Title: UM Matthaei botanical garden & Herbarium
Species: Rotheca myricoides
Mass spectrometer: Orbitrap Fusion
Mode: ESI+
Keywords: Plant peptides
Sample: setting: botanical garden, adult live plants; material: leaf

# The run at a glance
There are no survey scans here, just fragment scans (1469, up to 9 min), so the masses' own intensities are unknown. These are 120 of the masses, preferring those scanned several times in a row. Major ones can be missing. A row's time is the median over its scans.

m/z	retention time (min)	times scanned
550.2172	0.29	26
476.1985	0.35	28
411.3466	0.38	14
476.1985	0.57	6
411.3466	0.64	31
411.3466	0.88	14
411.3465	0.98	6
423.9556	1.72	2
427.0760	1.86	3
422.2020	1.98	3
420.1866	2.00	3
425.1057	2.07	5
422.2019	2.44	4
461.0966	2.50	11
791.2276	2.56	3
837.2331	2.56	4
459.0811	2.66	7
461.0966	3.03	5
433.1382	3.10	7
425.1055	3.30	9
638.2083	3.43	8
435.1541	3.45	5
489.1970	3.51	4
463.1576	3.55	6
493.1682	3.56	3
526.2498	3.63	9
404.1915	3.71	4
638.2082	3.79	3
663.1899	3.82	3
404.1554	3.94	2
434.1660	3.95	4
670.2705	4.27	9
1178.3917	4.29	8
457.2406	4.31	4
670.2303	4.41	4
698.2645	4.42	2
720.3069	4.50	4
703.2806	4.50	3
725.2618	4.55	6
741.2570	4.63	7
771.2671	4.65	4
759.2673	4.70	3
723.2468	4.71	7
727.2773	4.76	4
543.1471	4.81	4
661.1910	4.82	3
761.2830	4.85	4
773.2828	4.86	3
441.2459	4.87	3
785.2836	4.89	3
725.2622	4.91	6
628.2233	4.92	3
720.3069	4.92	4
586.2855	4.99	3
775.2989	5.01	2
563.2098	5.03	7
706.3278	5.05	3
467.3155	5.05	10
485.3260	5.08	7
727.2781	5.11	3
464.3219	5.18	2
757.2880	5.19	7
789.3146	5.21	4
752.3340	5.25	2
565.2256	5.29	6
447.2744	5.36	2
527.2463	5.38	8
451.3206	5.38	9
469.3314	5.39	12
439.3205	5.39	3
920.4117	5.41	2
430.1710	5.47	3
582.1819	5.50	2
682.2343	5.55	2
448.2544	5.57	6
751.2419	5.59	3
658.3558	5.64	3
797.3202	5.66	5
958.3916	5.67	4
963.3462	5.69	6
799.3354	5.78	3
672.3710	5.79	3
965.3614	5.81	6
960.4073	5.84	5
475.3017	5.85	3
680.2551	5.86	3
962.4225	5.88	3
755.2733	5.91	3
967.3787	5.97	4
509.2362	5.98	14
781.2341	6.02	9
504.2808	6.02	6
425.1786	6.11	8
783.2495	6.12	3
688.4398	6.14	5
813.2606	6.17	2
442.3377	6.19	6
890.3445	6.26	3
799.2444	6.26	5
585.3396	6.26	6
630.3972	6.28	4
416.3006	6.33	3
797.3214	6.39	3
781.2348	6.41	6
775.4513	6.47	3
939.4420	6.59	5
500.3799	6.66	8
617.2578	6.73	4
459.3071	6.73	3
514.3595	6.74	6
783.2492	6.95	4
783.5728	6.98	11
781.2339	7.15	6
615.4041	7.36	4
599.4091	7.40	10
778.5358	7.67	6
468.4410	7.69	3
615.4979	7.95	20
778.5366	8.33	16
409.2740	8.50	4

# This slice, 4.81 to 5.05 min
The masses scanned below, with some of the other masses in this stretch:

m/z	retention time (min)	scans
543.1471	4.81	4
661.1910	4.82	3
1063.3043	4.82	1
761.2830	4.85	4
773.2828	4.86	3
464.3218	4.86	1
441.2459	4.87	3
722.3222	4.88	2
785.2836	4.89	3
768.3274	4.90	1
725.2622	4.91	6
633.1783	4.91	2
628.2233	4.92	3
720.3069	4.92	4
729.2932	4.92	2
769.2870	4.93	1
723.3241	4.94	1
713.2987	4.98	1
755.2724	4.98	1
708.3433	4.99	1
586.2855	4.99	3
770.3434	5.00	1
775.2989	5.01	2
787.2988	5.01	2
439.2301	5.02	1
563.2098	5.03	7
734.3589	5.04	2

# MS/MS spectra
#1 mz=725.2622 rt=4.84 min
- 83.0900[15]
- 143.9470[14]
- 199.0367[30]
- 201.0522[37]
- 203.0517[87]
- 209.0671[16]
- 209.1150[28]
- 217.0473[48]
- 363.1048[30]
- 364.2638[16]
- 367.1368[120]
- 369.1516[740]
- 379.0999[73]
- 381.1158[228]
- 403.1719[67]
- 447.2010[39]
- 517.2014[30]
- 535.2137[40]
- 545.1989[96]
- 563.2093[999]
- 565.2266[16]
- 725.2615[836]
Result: Ion C32H46NaO17+, likely [M+Na]+ of C32H46O17; structure open. (p = 0.96).
Peaks: 725.2615 C32H46NaO17+ (precursor) | 563.2093 C26H36NaO12+ | 545.1989 C26H34NaO11+ | 535.2137 C25H36NaO11+ | 403.1719 C20H28NaO7+ | 381.1158 C16H22NaO9+ | 379.0999 C16H20NaO9+ | 369.1516 C16H26NaO8+ | 367.1368 C16H24NaO8+ | 217.0473 C10H10NaO4+

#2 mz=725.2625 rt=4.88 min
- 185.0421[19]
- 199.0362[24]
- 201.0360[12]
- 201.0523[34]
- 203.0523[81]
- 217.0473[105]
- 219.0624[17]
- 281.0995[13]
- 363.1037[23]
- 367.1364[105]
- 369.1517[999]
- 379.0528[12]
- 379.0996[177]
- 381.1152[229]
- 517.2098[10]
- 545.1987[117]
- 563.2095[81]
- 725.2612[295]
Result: Ion C32H46NaO17+, likely [M+Na]+ of C32H46O17; structure open. (p = 0.98).
Peaks: 725.2612 C32H46NaO17+ (precursor) | 563.2095 C26H36NaO12+ | 545.1987 C26H34NaO11+ | 381.1152 C16H22NaO9+ | 379.0996 C16H20NaO9+ | 369.1517 C16H26NaO8+ | 367.1364 C16H24NaO8+ | 217.0473 C10H10NaO4+ | 203.0523 C6H12NaO6+

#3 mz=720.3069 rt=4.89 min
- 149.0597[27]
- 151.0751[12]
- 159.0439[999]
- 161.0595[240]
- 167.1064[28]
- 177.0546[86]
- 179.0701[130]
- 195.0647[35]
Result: Comes out with scan 1, and the two masses fit one molecule, C32H46O17, as [M+Na]+ there and [M+NH4]+ here. The ion is then C32H50NO17+.
Peaks: 179.0701 C10H11O3+ | 177.0546 C10H9O3+ | 161.0595 C10H9O2+ | 159.0439 C10H7O2+

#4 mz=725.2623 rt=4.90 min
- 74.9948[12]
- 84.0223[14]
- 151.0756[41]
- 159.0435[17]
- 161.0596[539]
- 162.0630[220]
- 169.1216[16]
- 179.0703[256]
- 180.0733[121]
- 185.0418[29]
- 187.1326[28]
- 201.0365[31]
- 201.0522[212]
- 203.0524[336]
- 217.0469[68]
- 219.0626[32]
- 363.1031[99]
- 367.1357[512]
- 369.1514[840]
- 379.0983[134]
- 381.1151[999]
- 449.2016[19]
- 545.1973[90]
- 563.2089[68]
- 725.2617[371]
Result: Ion C32H46NaO17+, likely [M+Na]+ of C32H46O17; structure open. (p = 0.99). Class: Prenol lipids.
Peaks: 725.2617 C32H46NaO17+ (precursor) | 563.2089 C26H36NaO12+ | 545.1973 C26H34NaO11+ | 381.1151 C16H22NaO9+ | 379.0983 C25H15O4+ | 369.1514 C16H26NaO8+ | 367.1357 C16H24NaO8+ | 363.1031 C25H15O3+ | 217.0469 C10H10NaO4+ | 203.0524 C6H12NaO6+ | 201.0522 C10H10NaO3+ | 179.0703 C10H11O3+ | 161.0596 C10H9O2+ | 151.0756 C9H11O2+

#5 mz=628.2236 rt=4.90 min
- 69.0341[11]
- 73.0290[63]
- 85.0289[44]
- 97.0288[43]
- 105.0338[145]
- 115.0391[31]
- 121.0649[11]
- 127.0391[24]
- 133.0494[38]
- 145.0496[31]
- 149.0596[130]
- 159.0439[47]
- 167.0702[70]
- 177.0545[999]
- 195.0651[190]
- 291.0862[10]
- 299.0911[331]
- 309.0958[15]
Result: Ion C28H38NO15+, likely [M+NH4]+ of C28H34O15; structure open. (p = 1.00).
Peaks: 299.0911 C17H15O5+ | 195.0651 C10H11O4+ | 177.0545 C10H9O3+ | 167.0702 C9H11O3+ | 159.0439 C10H7O2+ | 149.0596 C9H9O2+ | 105.0338 C7H5O+ | 97.0288 C5H5O2+ | 85.0289 C4H5O2+ | 73.0290 C3H5O2+

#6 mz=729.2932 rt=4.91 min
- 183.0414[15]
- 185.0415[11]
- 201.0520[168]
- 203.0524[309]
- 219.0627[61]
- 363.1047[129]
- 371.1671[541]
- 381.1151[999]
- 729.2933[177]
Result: Ion C32H50NaO17+, likely [M+Na]+ of C32H50O17; structure open. (p = 0.99).
Peaks: 729.2933 C32H50NaO17+ (precursor) | 381.1151 C16H22NaO9+ | 371.1671 C16H28NaO8+ | 363.1047 C16H20NaO8+ | 219.0627 C10H12NaO4+ | 203.0524 C6H12NaO6+ | 201.0520 C10H10NaO3+

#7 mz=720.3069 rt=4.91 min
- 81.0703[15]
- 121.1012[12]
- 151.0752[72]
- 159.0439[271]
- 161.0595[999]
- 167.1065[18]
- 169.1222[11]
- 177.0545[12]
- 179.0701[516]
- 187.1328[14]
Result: Elutes with scan 1, and the two masses fit one molecule, C32H46O17, as [M+Na]+ there and [M+NH4]+ here. That would make the ion C32H50NO17+.
Peaks: 179.0701 C10H11O3+ | 161.0595 C10H9O2+ | 159.0439 C10H7O2+ | 151.0752 C9H11O2+

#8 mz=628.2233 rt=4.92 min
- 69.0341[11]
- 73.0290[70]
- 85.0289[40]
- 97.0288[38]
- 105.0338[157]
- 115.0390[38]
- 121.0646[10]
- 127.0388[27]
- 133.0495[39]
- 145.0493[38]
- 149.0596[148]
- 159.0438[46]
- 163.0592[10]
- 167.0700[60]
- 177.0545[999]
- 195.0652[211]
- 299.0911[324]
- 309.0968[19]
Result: Ion C28H38NO15+, likely [M+NH4]+ of C28H34O15; structure open. (p = 1.00).
Peaks: 299.0911 C17H15O5+ | 195.0652 C10H11O4+ | 177.0545 C10H9O3+ | 167.0700 C9H11O3+ | 159.0438 C10H7O2+ | 149.0596 C9H9O2+ | 105.0338 C7H5O+ | 73.0290 C3H5O2+

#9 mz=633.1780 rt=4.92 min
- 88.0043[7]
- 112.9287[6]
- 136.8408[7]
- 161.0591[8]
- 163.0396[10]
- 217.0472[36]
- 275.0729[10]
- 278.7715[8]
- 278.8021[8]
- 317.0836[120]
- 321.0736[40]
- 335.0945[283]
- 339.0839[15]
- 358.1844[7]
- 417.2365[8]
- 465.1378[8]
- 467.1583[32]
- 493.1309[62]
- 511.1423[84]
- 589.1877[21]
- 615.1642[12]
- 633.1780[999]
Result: Appears at about the same time as scan 5, and the two masses fit one molecule, C28H34O15, as [M+NH4]+ there and [M+Na]+ here. The ion is then C28H34NaO15+.
Peaks: 633.1780 C28H34NaO15+ (precursor) | 589.1877 C27H34NaO13+ | 511.1423 C21H28NaO13+ | 493.1309 C21H26NaO12+ | 339.0839 C17H16NaO6+ | 335.0945 C11H20NaO10+ | 321.0736 C17H14NaO5+ | 317.0836 C11H18NaO9+ | 217.0472 C10H10NaO4+
Candidates for C28H34O15 [M+Na]+, with the chance of each: O=C(O)C1=COC(OC2OC(COC3OCC(O)C(O)C3O)C(O)C(O)C2O)C2=C(COC(=O)c3ccccc3)CCC12 0.25 | other 0.75

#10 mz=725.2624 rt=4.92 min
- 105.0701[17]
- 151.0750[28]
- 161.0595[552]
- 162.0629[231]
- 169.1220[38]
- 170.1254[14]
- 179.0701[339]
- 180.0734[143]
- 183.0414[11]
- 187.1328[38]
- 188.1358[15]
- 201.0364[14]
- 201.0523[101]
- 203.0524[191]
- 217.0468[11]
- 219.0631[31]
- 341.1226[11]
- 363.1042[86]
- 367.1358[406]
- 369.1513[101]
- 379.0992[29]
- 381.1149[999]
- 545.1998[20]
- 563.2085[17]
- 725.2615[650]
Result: Ion C32H46NaO17+, likely [M+Na]+ of C32H46O17; structure open. (p = 0.99). Class: Prenol lipids.
Peaks: 725.2615 C32H46NaO17+ (precursor) | 381.1149 C16H22NaO9+ | 369.1513 C16H26NaO8+ | 367.1358 C16H24NaO8+ | 363.1042 C16H20NaO8+ | 203.0524 C6H12NaO6+ | 201.0523 C10H10NaO3+ | 179.0701 C10H11O3+ | 161.0595 C10H9O2+

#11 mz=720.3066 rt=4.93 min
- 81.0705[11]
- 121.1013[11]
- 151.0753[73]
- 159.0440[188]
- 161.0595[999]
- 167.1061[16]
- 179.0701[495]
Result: Elutes with scan 1, and together they fit one molecule, C32H46O17, as [M+Na]+ there and [M+NH4]+ here. So this ion is probably C32H50NO17+.
Peaks: 179.0701 C10H11O3+ | 161.0595 C10H9O2+ | 159.0440 C10H7O2+ | 151.0753 C9H11O2+

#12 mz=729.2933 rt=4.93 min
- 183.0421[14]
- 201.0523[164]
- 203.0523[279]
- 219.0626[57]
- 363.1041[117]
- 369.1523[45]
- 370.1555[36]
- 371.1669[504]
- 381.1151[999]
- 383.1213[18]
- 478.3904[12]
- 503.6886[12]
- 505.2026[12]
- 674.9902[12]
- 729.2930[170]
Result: Ion C32H50NaO17+, likely [M+Na]+ of C32H50O17; structure open. (p = 0.99).
Peaks: 729.2930 C32H50NaO17+ (precursor) | 381.1151 C16H22NaO9+ | 371.1669 C16H28NaO8+ | 369.1523 C16H26NaO8+ | 363.1041 C16H20NaO8+ | 219.0626 C10H12NaO4+ | 203.0523 C6H12NaO6+ | 201.0523 C10H10NaO3+

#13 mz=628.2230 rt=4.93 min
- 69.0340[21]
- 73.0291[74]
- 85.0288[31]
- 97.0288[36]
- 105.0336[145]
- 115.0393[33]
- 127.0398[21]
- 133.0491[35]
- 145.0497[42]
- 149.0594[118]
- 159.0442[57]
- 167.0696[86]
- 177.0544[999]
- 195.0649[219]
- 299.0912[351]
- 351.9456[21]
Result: Ion C28H38NO15+, likely [M+NH4]+ of C28H34O15; structure open. (p = 1.00).
Peaks: 299.0912 C17H15O5+ | 195.0649 C10H11O4+ | 177.0544 C10H9O3+ | 167.0696 C9H11O3+ | 159.0442 C10H7O2+ | 149.0594 C9H9O2+ | 145.0497 C6H9O4+ | 105.0336 C7H5O+ | 73.0291 C3H5O2+

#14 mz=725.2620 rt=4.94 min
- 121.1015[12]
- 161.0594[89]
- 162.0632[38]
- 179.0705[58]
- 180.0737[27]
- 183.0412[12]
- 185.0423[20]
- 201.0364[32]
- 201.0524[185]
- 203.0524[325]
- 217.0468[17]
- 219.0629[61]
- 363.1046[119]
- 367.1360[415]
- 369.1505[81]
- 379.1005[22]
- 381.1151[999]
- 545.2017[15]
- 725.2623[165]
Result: Ion C32H46NaO17+, likely [M+Na]+ of C32H46O17; structure open. (p = 0.99). Class: Prenol lipids.
Peaks: 725.2623 C32H46NaO17+ (precursor) | 381.1151 C16H22NaO9+ | 367.1360 C16H24NaO8+ | 363.1046 C16H20NaO8+ | 219.0629 C10H12NaO4+ | 203.0524 C6H12NaO6+ | 201.0524 C10H10NaO3+ | 179.0705 C10H11O3+ | 161.0594 C10H9O2+

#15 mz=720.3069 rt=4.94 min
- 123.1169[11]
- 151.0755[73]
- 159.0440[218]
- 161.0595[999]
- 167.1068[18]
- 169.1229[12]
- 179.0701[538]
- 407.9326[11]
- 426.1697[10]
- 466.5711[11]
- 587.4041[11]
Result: Appears at about the same time as scan 1, and together they fit one molecule, C32H46O17, as [M+Na]+ there and [M+NH4]+ here. So this ion is probably C32H50NO17+.
Peaks: 179.0701 C10H11O3+ | 161.0595 C10H9O2+ | 159.0440 C10H7O2+ | 151.0755 C9H11O2+

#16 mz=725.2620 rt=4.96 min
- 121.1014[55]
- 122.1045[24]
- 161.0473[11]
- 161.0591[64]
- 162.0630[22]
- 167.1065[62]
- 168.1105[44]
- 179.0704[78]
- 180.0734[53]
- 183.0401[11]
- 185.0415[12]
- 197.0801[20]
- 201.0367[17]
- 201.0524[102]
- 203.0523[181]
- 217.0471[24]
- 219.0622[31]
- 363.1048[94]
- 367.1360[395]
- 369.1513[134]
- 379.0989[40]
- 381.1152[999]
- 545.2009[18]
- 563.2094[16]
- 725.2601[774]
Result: Ion C32H46NaO17+, likely [M+Na]+ of C32H46O17; structure open. (p = 0.99). Class: Prenol lipids.
Peaks: 725.2601 C32H46NaO17+ (precursor) | 381.1152 C16H22NaO9+ | 369.1513 C16H26NaO8+ | 367.1360 C16H24NaO8+ | 363.1048 C16H20NaO8+ | 203.0523 C6H12NaO6+ | 201.0524 C10H10NaO3+ | 179.0704 C10H11O3+ | 167.1065 C10H15O2+ | 161.0591 C10H9O2+ | 121.1014 C9H13+

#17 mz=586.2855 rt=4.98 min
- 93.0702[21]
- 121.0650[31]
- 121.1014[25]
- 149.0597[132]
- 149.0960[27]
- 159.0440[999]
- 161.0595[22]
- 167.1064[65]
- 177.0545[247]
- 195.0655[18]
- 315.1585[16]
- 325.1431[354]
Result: Ion C28H44NO12+, likely [M+NH4]+ of C28H40O12; structure open. (p = 0.98).
Peaks: 177.0545 C10H9O3+ | 167.1064 C10H15O2+ | 159.0440 C10H7O2+ | 149.0597 C9H9O2+

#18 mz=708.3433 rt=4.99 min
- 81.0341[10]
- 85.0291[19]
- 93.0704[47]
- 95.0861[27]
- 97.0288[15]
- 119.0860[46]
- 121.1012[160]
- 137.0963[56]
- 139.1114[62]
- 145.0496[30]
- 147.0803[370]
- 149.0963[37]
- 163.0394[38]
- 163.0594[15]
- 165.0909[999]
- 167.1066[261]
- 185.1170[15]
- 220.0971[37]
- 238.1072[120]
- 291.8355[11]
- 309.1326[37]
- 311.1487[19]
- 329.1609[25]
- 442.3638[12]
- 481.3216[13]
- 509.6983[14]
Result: Best ion formula, uncertain: C32H54NO16+. (p = 0.60).
Peaks: 238.1072 C12H16NO4+ | 167.1066 C10H15O2+ | 165.0909 C10H13O2+ | 147.0803 C10H11O+ | 139.1114 C9H15O+ | 137.0963 C9H13O+ | 121.1012 C9H13+ | 119.0860 C9H11+ | 93.0704 C7H9+

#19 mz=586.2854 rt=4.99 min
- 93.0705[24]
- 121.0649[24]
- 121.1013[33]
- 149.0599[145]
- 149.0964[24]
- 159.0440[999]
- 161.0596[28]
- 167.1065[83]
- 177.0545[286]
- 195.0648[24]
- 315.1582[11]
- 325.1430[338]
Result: Ion C28H44NO12+, likely [M+NH4]+ of C28H40O12; structure open. (p = 0.98).
Peaks: 177.0545 C10H9O3+ | 167.1065 C10H15O2+ | 159.0440 C10H7O2+ | 149.0599 C9H9O2+

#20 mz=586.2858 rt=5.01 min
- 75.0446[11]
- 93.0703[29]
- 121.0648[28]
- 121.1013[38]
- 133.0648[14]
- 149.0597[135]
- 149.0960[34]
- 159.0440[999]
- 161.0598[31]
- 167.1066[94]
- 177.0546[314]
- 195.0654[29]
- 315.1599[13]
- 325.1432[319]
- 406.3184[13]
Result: Ion C28H44NO12+, likely [M+NH4]+ of C28H40O12; structure open. (p = 0.98).
Peaks: 177.0546 C10H9O3+ | 167.1066 C10H15O2+ | 159.0440 C10H7O2+ | 149.0597 C9H9O2+

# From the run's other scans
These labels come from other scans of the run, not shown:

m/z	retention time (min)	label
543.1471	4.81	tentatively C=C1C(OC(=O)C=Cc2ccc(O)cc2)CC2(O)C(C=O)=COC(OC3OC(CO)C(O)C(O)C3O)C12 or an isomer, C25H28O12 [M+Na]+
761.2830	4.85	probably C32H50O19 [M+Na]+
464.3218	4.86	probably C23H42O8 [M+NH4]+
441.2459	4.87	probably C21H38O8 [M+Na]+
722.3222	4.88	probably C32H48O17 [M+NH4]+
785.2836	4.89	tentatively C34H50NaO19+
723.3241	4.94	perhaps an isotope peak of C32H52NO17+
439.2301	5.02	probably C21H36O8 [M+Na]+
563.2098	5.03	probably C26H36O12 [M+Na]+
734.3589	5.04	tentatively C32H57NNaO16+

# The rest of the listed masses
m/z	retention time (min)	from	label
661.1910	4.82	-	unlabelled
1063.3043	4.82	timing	probably [2M+Na]+ of the molecule that gives 543.1471 (C25H28O12)
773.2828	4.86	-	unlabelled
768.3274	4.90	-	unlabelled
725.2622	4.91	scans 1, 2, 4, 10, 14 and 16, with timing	probably [M+Na]+ of the molecule that gives 720.3069 (C32H46O17)
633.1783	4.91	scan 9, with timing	probably [M+Na]+ of the molecule that gives 628.2233 (C28H34O15)
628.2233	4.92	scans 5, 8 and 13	probably C28H34O15 [M+NH4]+
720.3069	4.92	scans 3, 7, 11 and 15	probably C32H46O17 [M+NH4]+
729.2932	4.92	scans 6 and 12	probably C32H50O17 [M+Na]+
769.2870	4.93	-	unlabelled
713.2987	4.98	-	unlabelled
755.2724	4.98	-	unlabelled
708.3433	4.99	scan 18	tentatively C32H54NO16+
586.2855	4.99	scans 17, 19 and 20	probably C28H40O12 [M+NH4]+
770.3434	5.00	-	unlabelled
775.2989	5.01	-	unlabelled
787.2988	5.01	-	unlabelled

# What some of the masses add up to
- At 4.81 min, 2 masses probably come from one molecule, tentatively C=C1C(OC(=O)C=Cc2ccc(O)cc2)CC2(O)C(C=O)=COC(OC3OC(CO)C(O)C(O)C3O)C12 or an isomer (C25H28O12): 543.1471 [M+Na]+ and 1063.3043 [2M+Na]+.
- At 4.92 min, 2 masses probably come from one molecule, C28H34O15: 628.2233 [M+NH4]+ and 633.1783 [M+Na]+.
- At 4.92 min, 2 masses probably come from one molecule, C32H46O17: 720.3069 [M+NH4]+ and 725.2622 [M+Na]+.